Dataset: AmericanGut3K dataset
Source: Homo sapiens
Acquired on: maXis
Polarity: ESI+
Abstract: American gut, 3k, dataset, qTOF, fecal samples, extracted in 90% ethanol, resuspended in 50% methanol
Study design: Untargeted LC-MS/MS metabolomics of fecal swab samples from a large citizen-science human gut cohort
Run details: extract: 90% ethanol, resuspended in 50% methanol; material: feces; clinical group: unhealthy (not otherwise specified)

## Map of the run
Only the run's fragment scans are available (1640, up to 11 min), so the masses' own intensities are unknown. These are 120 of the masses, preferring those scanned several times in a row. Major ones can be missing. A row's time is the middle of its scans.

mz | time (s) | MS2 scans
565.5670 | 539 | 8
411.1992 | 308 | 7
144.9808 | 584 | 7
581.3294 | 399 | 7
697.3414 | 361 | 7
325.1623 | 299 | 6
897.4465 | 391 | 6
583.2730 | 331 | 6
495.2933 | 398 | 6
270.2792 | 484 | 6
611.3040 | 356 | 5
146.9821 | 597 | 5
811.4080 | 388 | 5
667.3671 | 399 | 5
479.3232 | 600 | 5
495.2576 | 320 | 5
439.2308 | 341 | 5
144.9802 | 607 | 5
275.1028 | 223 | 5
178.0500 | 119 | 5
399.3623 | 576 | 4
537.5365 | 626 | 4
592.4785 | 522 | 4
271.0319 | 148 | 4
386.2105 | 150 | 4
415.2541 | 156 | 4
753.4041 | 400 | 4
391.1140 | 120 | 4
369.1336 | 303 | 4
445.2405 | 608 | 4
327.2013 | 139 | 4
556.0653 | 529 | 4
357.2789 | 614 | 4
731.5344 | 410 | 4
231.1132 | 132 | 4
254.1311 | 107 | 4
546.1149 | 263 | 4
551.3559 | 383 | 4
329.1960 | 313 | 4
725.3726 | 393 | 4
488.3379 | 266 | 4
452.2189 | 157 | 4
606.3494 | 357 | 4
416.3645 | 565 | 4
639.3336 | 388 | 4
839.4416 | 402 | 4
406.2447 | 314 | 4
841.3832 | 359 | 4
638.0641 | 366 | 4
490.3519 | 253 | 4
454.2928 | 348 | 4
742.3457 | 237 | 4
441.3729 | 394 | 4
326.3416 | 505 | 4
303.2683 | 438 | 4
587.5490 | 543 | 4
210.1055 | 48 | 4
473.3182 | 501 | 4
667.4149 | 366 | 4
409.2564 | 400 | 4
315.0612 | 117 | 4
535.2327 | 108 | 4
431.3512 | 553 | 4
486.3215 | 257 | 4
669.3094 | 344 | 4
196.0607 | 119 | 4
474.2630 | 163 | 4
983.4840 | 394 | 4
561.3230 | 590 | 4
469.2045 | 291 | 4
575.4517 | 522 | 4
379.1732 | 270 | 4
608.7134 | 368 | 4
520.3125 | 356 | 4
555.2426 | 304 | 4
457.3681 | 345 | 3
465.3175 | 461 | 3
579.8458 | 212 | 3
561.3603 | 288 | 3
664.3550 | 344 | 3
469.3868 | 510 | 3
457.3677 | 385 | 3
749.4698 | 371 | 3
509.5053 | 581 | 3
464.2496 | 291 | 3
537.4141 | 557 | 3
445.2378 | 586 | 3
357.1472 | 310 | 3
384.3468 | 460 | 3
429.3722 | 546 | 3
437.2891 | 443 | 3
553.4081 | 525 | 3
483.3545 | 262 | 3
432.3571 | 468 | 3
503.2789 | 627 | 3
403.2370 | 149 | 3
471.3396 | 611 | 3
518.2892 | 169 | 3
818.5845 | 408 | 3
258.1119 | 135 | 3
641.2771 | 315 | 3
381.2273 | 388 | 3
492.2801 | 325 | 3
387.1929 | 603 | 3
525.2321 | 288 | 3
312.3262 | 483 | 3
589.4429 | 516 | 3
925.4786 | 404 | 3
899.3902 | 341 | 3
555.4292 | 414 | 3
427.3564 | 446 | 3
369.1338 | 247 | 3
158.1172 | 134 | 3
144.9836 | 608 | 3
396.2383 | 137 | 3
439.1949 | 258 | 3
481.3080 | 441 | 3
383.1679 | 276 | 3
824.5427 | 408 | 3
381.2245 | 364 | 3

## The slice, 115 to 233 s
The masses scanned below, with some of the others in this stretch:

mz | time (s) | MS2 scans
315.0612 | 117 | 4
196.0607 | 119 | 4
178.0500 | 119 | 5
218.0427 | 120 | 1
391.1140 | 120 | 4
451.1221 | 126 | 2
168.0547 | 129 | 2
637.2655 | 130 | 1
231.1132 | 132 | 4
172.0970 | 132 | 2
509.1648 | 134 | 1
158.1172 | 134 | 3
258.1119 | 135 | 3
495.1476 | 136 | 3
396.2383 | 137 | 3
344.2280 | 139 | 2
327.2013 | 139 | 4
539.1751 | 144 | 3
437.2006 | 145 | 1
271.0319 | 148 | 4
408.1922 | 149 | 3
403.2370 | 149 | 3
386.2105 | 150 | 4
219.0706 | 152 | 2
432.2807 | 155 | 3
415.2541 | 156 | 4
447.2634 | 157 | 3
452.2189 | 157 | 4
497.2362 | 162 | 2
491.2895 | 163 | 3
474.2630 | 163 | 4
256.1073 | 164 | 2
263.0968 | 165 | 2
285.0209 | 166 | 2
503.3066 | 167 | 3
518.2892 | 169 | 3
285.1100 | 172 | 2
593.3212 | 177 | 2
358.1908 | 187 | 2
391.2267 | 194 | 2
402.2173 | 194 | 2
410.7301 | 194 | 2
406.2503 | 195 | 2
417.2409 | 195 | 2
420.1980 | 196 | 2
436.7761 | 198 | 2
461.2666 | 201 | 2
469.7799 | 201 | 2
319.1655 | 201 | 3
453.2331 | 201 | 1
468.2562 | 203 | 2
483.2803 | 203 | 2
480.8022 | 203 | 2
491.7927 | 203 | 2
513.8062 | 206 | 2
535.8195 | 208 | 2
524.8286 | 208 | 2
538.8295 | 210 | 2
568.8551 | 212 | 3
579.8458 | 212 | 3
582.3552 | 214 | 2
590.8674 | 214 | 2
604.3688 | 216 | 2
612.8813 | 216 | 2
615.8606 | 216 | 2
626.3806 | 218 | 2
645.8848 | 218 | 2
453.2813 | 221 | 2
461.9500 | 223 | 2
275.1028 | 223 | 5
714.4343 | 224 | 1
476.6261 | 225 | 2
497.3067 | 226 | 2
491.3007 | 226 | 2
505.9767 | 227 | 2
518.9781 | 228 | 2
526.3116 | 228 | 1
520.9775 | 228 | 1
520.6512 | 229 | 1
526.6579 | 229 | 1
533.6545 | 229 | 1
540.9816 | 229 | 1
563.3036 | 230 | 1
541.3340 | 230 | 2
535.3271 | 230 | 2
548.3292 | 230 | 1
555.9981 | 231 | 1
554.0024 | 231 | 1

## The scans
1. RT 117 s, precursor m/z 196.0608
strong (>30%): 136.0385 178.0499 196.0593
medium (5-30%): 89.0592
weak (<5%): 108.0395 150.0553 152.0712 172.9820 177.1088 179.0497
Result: Putatively N-Acetyl Mesalazine (C9H9NO4, [M+H]+): CC(=O)Nc1ccc(O)c(C(=O)O)c1. Class: Benzenoids / Benzene and substituted derivatives.
Peaks: m/z 196.0593 C9H10NO4+ (precursor) | m/z 178.0499 C9H8NO3+ loss of H2O | m/z 152.0712 C8H10NO2+ loss of CO2 | m/z 150.0553 C8H8NO2+ loss of CH2O2 | m/z 136.0385 C7H6NO2+ loss of C2H4O2

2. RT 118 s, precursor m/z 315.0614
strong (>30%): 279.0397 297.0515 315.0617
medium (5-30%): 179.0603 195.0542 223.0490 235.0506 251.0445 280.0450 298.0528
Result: Likely formula C15H10N2O6 ([M+H]+, ion C15H11N2O6+). Confidence 0.95.
Peaks: m/z 315.0617 C15H11N2O6+ (precursor) | m/z 297.0515 C15H9N2O5+ loss of H2O | m/z 223.0490 C13H7N2O2+ loss of C2H4O4 | m/z 195.0542 C12H7N2O+ | m/z 179.0603 C12H7N2+

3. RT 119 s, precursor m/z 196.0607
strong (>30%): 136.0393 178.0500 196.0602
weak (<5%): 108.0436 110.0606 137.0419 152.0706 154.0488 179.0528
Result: Composition C9H10NO4+; not identified further. Confidence 1.00.
Peaks: m/z 196.0602 C9H10NO4+ (precursor) | m/z 178.0500 C9H8NO3+ loss of H2O | m/z 152.0706 C8H10NO2+ loss of CO2 | m/z 136.0393 C7H6NO2+ loss of C2H4O2

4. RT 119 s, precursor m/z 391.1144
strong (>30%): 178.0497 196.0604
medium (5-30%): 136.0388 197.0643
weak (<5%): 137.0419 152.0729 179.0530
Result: Elutes with scan 1, and the two masses fit one molecule, C9H9NO4, as [M+H]+ there and [2M+H]+ here. That would make the ion C18H19N2O8+.
Peaks: m/z 196.0604 C9H10NO4+ | m/z 178.0497 C9H8NO3+ | m/z 136.0388 C7H6NO2+

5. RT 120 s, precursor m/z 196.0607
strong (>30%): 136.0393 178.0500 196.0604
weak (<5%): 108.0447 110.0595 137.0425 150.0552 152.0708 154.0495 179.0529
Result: Composition C9H10NO4+; not identified further. Confidence 1.00.
Peaks: m/z 196.0604 C9H10NO4+ (precursor) | m/z 178.0500 C9H8NO3+ loss of H2O | m/z 152.0708 C8H10NO2+ loss of CO2 | m/z 136.0393 C7H6NO2+ loss of C2H4O2

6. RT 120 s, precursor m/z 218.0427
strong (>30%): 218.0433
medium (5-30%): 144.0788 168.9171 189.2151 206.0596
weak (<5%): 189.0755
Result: Appears at about the same time as scan 1, and the two masses fit one molecule, C9H9NO4, as [M+H]+ there and [M+Na]+ here. So this ion is probably C9H9NNaO4+.

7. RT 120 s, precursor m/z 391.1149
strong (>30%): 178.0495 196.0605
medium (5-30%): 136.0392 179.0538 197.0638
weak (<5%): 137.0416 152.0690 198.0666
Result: Appears at about the same time as scan 1, and the two masses fit one molecule, C9H9NO4, as [M+H]+ there and [2M+H]+ here. The ion is then C18H19N2O8+.
Peaks: m/z 196.0605 C9H10NO4+ | m/z 178.0495 C9H8NO3+ | m/z 136.0392 C7H6NO2+

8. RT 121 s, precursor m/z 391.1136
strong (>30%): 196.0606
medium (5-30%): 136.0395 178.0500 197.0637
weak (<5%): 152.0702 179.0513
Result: Comes out with scan 1, and together they fit one molecule, C9H9NO4, as [M+H]+ there and [2M+H]+ here. So this ion is probably C18H19N2O8+.
Peaks: m/z 196.0606 C9H10NO4+ | m/z 178.0500 C9H8NO3+ | m/z 136.0395 C7H6NO2+

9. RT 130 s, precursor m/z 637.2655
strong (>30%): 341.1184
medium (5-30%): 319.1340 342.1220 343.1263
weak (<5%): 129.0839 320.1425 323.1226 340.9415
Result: Best ion formula, uncertain: C48H33N2+. Confidence 0.63.
Structure candidates for C48H32N2 [M+H]+, most likely first: 0.11 c1ccc(N(c2ccc(-c3ccc4ccccc4c3)cc2)c2ccc3ccc(-n4c5ccccc5c5cc6ccccc6cc54)cc3c2)cc1 | 0.04 c1ccc(N(c2cccc(-c3ccc4ccccc4c3)c2)c2cccc(-n3c4ccc5ccccc5c4c4c5ccccc5ccc43)c2)cc1 | 0.04 c1ccc(N(c2ccc(-c3ccc4ccccc4c3)cc2)c2ccc3cc(-n4c5ccccc5c5cc6ccccc6cc54)ccc3c2)cc1 | 0.04 c1ccc(-c2ccc(N(c3ccc4ccccc4c3)c3ccc4cc(-n5c6ccccc6c6cc7ccccc7cc65)ccc4c3)cc2)cc1 | 0.03 c1ccc(N(c2ccc(-c3cccc4ccccc34)cc2)c2ccc(-n3c4ccc5ccccc5c4c4c5ccccc5ccc43)cc2)cc1 | 0.74 not listed
Peaks: m/z 341.1184 C26H15N+• | m/z 320.1425 C24H18N+ | m/z 319.1340 C24H17N+•

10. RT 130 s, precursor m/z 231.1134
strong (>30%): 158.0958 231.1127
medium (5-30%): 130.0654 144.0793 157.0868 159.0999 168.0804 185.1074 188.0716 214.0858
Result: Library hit: Tetrahydroharman-3-carboxylic acid; C13H14N2O2; [M+H]+; CC1NC(C(=O)O)Cc2c1[nH]c1ccccc21.
Peaks: m/z 231.1127 C13H15N2O2+ (precursor) | m/z 214.0858 C13H12NO2+ loss of NH3 | m/z 185.1074 C12H13N2+ loss of CH2O2 | m/z 168.0804 C12H10N+ loss of CH5NO2 | m/z 158.0958 C11H12N+ loss of C2H3NO2 | m/z 130.0654 C9H8N+ indolylmethyl (quinolinium)

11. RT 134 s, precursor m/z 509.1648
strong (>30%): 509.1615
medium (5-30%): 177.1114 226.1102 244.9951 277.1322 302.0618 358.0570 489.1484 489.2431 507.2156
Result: Best ion formula, uncertain: C22H30NaO12+. A better scan would help confirm this.

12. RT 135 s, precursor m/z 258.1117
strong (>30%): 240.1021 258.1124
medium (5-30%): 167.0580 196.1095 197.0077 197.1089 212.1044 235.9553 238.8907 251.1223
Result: Likely formula C15H15NO3 ([M+H]+, ion C15H16NO3+). Confidence 0.81.
Peaks: m/z 258.1124 C15H16NO3+ (precursor) | m/z 240.1021 C15H14NO2+ loss of H2O

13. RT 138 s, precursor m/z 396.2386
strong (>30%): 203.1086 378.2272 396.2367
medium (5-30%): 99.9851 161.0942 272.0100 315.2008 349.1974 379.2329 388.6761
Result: Best ion formula, uncertain: C21H34NO6+. A better scan would help confirm this.

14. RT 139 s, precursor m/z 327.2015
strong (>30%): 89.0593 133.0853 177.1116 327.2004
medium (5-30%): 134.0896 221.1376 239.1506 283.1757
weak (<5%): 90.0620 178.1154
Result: Composition C14H31O8+; not identified further. Confidence 1.00. Class: Organooxygen compounds.
Peaks: m/z 327.2004 C14H31O8+ (precursor) | m/z 283.1757 C12H27O7+ loss of C2H4O | m/z 221.1376 C10H21O5+ | m/z 177.1116 C8H17O4+ | m/z 89.0593 C4H9O2+

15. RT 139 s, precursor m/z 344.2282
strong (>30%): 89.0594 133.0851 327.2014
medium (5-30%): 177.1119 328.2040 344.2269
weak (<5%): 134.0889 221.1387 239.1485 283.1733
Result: heptaethylene glycol, OCCOCCOCCOCCOCCOCCOCCO; C14H30O8, [M+NH4]+. No standard was run. Confidence 0.97. Class: Organooxygen compounds.
Structure candidates for C14H30O8 [M+NH4]+, most likely first: 0.97 heptaethylene glycol, OCCOCCOCCOCCOCCOCCOCCO | 0.03 not listed
Peaks: m/z 344.2269 C14H34NO8+ (precursor) | m/z 327.2014 C14H31O8+ loss of NH3 | m/z 283.1733 C12H27O7+ (piece *OCCOCCOCCOCCOCCOCCO) | m/z 177.1119 C8H17O4+ (piece *CCOCCOCCOCCO) | m/z 89.0594 C4H9O2+ (piece *CCOCCO)

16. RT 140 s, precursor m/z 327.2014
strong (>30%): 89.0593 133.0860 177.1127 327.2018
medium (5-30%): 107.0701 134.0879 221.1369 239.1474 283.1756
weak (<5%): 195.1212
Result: Appears at about the same time as scan 15, and the two masses fit one molecule, C14H30O8, as [M+NH4]+ there and [M+H]+ here. So this ion is probably C14H31O8+.
Peaks: m/z 327.2018 C14H31O8+ (precursor) | m/z 283.1756 C12H27O7+ loss of C2H4O | m/z 239.1474 C10H23O6+ loss of C4H8O2 | m/z 221.1369 C10H21O5+ | m/z 177.1127 C8H17O4+ | m/z 107.0701 C4H11O3+ | m/z 89.0593 C4H9O2+

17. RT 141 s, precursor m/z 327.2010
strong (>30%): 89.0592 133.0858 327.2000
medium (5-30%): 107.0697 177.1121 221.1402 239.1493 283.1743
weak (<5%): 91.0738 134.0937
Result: Appears at about the same time as scan 15, and together they fit one molecule, C14H30O8, as [M+NH4]+ there and [M+H]+ here. The ion is then C14H31O8+.
Peaks: m/z 327.2000 C14H31O8+ (precursor) | m/z 283.1743 C12H27O7+ loss of C2H4O | m/z 239.1493 C10H23O6+ loss of C4H8O2 | m/z 177.1121 C8H17O4+ | m/z 107.0697 C4H11O3+ | m/z 89.0592 C4H9O2+

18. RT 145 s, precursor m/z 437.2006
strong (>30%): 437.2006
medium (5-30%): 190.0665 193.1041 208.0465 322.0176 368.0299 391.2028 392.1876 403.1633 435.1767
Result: Best ion formula, uncertain: C18H30N4NaO7+. This ion alone may not settle the call.

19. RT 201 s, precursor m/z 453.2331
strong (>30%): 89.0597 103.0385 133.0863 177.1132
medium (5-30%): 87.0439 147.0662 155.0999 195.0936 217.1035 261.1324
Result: Best ion formula, uncertain: C20H37O11+. A better scan would help confirm this. Confidence 0.80.
Peaks: m/z 261.1324 C12H21O6+ | m/z 103.0385 C4H7O3+ | m/z 89.0597 C4H9O2+ | m/z 87.0439 C4H7O2+

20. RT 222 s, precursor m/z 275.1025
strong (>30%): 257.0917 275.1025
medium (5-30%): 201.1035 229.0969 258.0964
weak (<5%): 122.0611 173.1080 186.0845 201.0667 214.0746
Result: Likely formula C14H14N2O4 ([M+H]+, ion C14H15N2O4+). A better scan would help confirm this. Confidence 0.89.
Structure candidates for C14H14N2O4 [M+H]+, most likely first: 0.09 CC(=O)c1[nH]c2c(c1CO)C(=O)C(N1CC1)=C(C)C2=O | 0.05 Cn1c(C=CCO)c(O)c2c1C(=O)C=C(N1CC1)C2=O | 0.86 not listed
Peaks: m/z 275.1025 C14H15N2O4+ (precursor) | m/z 257.0917 C14H13N2O3+ loss of H2O | m/z 229.0969 C13H13N2O2+ loss of CH2O2 | m/z 173.1080 C11H13N2+

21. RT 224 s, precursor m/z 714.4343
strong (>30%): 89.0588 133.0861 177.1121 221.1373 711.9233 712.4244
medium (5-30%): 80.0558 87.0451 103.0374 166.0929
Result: Low-mass fragments fit 89.0588 C4H9O2+. Formula: undetermined. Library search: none.

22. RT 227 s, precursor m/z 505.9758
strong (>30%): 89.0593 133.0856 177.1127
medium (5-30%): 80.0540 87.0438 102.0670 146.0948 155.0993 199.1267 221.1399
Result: Low-mass fragments fit 89.0593 C4H9O2+, 87.0438 C4H7O2+. Formula: undetermined. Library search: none.

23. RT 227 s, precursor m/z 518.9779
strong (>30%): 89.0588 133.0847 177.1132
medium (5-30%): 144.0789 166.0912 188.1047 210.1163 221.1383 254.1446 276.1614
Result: Low-mass fragments fit 89.0588 C4H9O2+. Formula: undetermined. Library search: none.

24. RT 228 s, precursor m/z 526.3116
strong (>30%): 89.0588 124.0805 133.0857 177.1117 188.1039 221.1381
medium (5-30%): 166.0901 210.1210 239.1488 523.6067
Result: Low-mass fragments fit 89.0588 C4H9O2+. Formula: undetermined. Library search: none.

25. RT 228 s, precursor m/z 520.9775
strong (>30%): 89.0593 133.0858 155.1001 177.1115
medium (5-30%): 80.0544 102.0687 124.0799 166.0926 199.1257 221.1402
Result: Low-mass fragments fit 89.0593 C4H9O2+. Formula: undetermined. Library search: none.

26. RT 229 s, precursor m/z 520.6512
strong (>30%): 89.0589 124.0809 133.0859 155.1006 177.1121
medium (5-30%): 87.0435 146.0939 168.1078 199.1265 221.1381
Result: Low-mass fragments fit 89.0589 C4H9O2+, 87.0435 C4H7O2+. Formula: undetermined. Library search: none.

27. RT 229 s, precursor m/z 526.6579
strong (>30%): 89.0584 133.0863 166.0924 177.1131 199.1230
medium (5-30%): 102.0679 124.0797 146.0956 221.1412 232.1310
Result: Low-mass fragments fit 146.0956 C10H12N+. Formula: undetermined. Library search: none.

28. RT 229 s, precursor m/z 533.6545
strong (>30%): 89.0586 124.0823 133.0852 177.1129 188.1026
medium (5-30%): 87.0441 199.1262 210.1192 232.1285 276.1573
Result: Low-mass fragments fit 89.0586 C4H9O2+, 87.0441 C4H7O2+. Formula: undetermined. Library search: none.

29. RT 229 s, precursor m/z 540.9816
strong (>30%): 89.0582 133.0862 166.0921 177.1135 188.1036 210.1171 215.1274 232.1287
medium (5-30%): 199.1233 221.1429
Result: Formula: undetermined. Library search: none.

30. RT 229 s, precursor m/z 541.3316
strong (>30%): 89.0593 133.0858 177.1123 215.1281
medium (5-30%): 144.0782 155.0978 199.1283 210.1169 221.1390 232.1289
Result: Best ion formula, uncertain: C27H50NaO9+. The call may need more than this one scan. Confidence 0.69.
Structure candidates for C27H50O9 [M+Na]+, most likely first: 0.09 CCCCCCCCC(CC(=O)O)OC(=O)CC(CCCCCCC)OC1OC(C)C(O)C(O)C1O (in silico) | 0.03 CCCCCCCC(CC(=O)OC)OC(=O)CC(CCCCCCC)OC1OC(C)C(O)C(O)C1O (in silico) | 0.88 not listed
Peaks: m/z 221.1390 C10H21O5+ | m/z 215.1281 C11H19O4+ | m/z 177.1123 C8H17O4+ | m/z 89.0593 C4H9O2+

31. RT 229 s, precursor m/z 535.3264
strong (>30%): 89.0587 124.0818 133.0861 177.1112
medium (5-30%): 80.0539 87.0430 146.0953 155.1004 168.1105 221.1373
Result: Best ion formula, uncertain: C30H47O8+. A better scan would help confirm this. Confidence 0.79.
Peaks: m/z 87.0430 C4H7O2+

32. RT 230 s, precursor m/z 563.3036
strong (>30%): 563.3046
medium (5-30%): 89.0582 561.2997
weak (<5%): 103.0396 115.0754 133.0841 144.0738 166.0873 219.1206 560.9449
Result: Best ion formula, uncertain: C27H47O12+. A better scan would help confirm this.

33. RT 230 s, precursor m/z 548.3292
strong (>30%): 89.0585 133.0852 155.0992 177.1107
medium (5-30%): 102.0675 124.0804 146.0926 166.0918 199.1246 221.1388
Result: Best ion formula, uncertain: C23H50NO13+. A better scan would help confirm this. Confidence 0.71.
Structure candidates for C23H46O13 [M+NH4]+, most likely first: 0.35 O=C(O)CCOCCOCCOCCOCCOCCOCCOCCOCCOCCOCCO | 0.65 not listed
Peaks: m/z 221.1388 C10H21O5+ | m/z 177.1107 C8H17O4+

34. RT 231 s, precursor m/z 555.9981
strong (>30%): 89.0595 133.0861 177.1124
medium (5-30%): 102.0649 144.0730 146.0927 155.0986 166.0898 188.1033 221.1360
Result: Low-mass fragments fit 89.0595 C4H9O2+. Formula: undetermined. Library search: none.

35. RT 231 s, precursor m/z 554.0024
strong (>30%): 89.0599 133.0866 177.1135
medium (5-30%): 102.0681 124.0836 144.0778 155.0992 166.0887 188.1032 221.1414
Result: Low-mass fragments fit 89.0599 C4H9O2+. Formula: undetermined. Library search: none.

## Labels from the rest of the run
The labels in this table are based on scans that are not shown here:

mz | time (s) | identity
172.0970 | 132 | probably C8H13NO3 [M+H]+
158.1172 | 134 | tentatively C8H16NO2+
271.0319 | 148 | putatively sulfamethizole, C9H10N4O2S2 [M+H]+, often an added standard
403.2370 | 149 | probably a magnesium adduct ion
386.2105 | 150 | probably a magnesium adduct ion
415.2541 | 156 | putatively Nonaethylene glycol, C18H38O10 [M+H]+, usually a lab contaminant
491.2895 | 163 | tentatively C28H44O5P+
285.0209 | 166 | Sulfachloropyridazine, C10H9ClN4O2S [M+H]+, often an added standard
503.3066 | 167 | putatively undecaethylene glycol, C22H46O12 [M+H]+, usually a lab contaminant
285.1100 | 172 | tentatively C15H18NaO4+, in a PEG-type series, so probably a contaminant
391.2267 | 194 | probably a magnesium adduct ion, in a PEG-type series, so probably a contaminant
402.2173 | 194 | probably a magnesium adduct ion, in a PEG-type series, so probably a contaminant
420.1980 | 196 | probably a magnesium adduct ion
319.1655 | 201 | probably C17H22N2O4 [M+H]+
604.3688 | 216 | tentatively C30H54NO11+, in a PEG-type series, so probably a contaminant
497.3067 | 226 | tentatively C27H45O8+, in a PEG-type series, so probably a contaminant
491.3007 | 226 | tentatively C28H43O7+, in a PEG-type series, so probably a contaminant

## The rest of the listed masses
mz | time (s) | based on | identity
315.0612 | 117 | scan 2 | probably C15H10N2O6 [M+H]+
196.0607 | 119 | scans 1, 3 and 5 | putatively N-Acetyl Mesalazine, C9H9NO4 [M+H]+
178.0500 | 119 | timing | probably [M+H-H2O]+ of the molecule that gives 196.0607 (putatively N-Acetyl Mesalazine)
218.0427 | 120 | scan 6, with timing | probably [M+Na]+ of the molecule that gives 196.0607 (putatively N-Acetyl Mesalazine)
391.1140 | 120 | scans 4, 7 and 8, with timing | probably [2M+H]+ of the molecule that gives 196.0607 (putatively N-Acetyl Mesalazine)
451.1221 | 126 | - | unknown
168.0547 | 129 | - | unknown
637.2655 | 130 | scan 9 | tentatively C48H33N2+
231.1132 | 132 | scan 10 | putatively Tetrahydroharman-3-carboxylic acid, C13H14N2O2 [M+H]+
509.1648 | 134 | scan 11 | tentatively C22H30NaO12+
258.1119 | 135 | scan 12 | probably C15H15NO3 [M+H]+
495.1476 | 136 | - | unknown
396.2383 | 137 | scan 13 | tentatively C21H34NO6+
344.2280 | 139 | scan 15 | heptaethylene glycol, C14H30O8 [M+NH4]+, usually a lab contaminant
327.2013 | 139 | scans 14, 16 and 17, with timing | probably [M+H]+ of the molecule that gives 344.2280 (heptaethylene glycol), usually a lab contaminant
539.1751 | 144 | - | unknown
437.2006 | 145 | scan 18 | tentatively C18H30N4NaO7+
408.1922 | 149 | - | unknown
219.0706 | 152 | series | likely a PEG-type polymer or detergent, one of a series 44.026 Da apart in neutral mass
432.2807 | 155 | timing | probably [M+NH4]+ of the molecule that gives 415.2541 (putatively Nonaethylene glycol), usually a lab contaminant
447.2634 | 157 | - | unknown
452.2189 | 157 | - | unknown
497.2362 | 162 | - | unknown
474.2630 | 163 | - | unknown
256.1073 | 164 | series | likely a PEG-type polymer or detergent, one of a series 44.026 Da apart in neutral mass
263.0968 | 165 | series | likely a PEG-type polymer or detergent, one of a series 44.026 Da apart in neutral mass
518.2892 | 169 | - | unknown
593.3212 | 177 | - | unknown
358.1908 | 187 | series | likely a PEG-type polymer or detergent, one of a series 44.026 Da apart in neutral mass
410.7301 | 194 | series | likely a PEG-type polymer or detergent, one of a series 44.026 Da apart in neutral mass
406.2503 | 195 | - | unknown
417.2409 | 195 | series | likely a PEG-type polymer or detergent, one of a series 44.026 Da apart in neutral mass
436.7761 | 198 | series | likely a PEG-type polymer or detergent, one of a series 44.026 Da apart in neutral mass
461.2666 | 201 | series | likely a PEG-type polymer or detergent, one of a series 44.026 Da apart in neutral mass
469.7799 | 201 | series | likely a PEG-type polymer or detergent, one of a series 44.026 Da apart in neutral mass
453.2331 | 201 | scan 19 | tentatively C20H37O11+
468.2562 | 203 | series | likely a PEG-type polymer or detergent, one of a series 44.026 Da apart in neutral mass
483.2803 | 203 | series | likely a PEG-type polymer or detergent, one of a series 44.026 Da apart in neutral mass
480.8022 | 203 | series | likely a PEG-type polymer or detergent, one of a series 44.026 Da apart in neutral mass
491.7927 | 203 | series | likely a PEG-type polymer or detergent, one of a series 44.026 Da apart in neutral mass
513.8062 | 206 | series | likely a PEG-type polymer or detergent, one of a series 44.026 Da apart in neutral mass
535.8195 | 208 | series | likely a PEG-type polymer or detergent, one of a series 44.026 Da apart in neutral mass
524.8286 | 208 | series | likely a PEG-type polymer or detergent, one of a series 44.026 Da apart in neutral mass
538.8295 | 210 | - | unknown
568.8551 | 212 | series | likely a PEG-type polymer or detergent, one of a series 44.026 Da apart in neutral mass
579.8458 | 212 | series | likely a PEG-type polymer or detergent, one of a series 44.026 Da apart in neutral mass
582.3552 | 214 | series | likely a PEG-type polymer or detergent, one of a series 44.026 Da apart in neutral mass
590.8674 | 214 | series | likely a PEG-type polymer or detergent, one of a series 44.026 Da apart in neutral mass
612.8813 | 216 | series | likely a PEG-type polymer or detergent, one of a series 44.026 Da apart in neutral mass
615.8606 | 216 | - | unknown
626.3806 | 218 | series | likely a PEG-type polymer or detergent, one of a series 44.026 Da apart in neutral mass
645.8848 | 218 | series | likely a PEG-type polymer or detergent, one of a series 44.026 Da apart in neutral mass
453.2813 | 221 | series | likely a PEG-type polymer or detergent, one of a series 44.026 Da apart in neutral mass
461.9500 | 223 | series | likely a PEG-type polymer or detergent, one of a series 44.026 Da apart in neutral mass
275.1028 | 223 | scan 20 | probably C14H14N2O4 [M+H]+
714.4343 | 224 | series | likely a PEG-type polymer or detergent, one of a series 44.026 Da apart in neutral mass
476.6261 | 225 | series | likely a PEG-type polymer or detergent, one of a series 44.026 Da apart in neutral mass
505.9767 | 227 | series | likely a PEG-type polymer or detergent, one of a series 44.026 Da apart in neutral mass
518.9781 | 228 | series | likely a PEG-type polymer or detergent, one of a series 44.026 Da apart in neutral mass
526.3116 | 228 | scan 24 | unknown
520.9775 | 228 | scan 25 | unknown
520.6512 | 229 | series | likely a PEG-type polymer or detergent, one of a series 44.026 Da apart in neutral mass
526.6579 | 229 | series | likely a PEG-type polymer or detergent, one of a series 44.026 Da apart in neutral mass
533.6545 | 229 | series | likely a PEG-type polymer or detergent, one of a series 44.026 Da apart in neutral mass
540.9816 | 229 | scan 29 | unknown
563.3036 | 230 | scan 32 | tentatively C27H47O12+
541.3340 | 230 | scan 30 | tentatively C27H50NaO9+, in a PEG-type series, so probably a contaminant
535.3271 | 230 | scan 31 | tentatively C30H47O8+, in a PEG-type series, so probably a contaminant
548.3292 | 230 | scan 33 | tentatively C23H50NO13+, in a PEG-type series, so probably a contaminant
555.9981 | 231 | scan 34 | unknown
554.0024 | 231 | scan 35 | unknown

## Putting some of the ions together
- At 119 s, 4 masses probably come from one molecule, putatively N-Acetyl Mesalazine (C9H9NO4): 196.0607 [M+H]+, 218.0427 [M+Na]+, 178.0500 [M+H-H2O]+ and 391.1140 [2M+H]+.
- At 139 s, 2 masses probably come from one molecule, heptaethylene glycol (C14H30O8), usually a lab contaminant: 344.2280 [M+NH4]+ and 327.2013 [M+H]+.
- At 156 s, 2 masses probably come from one molecule, putatively Nonaethylene glycol (C18H38O10), usually a lab contaminant: 415.2541 [M+H]+ and 432.2807 [M+NH4]+.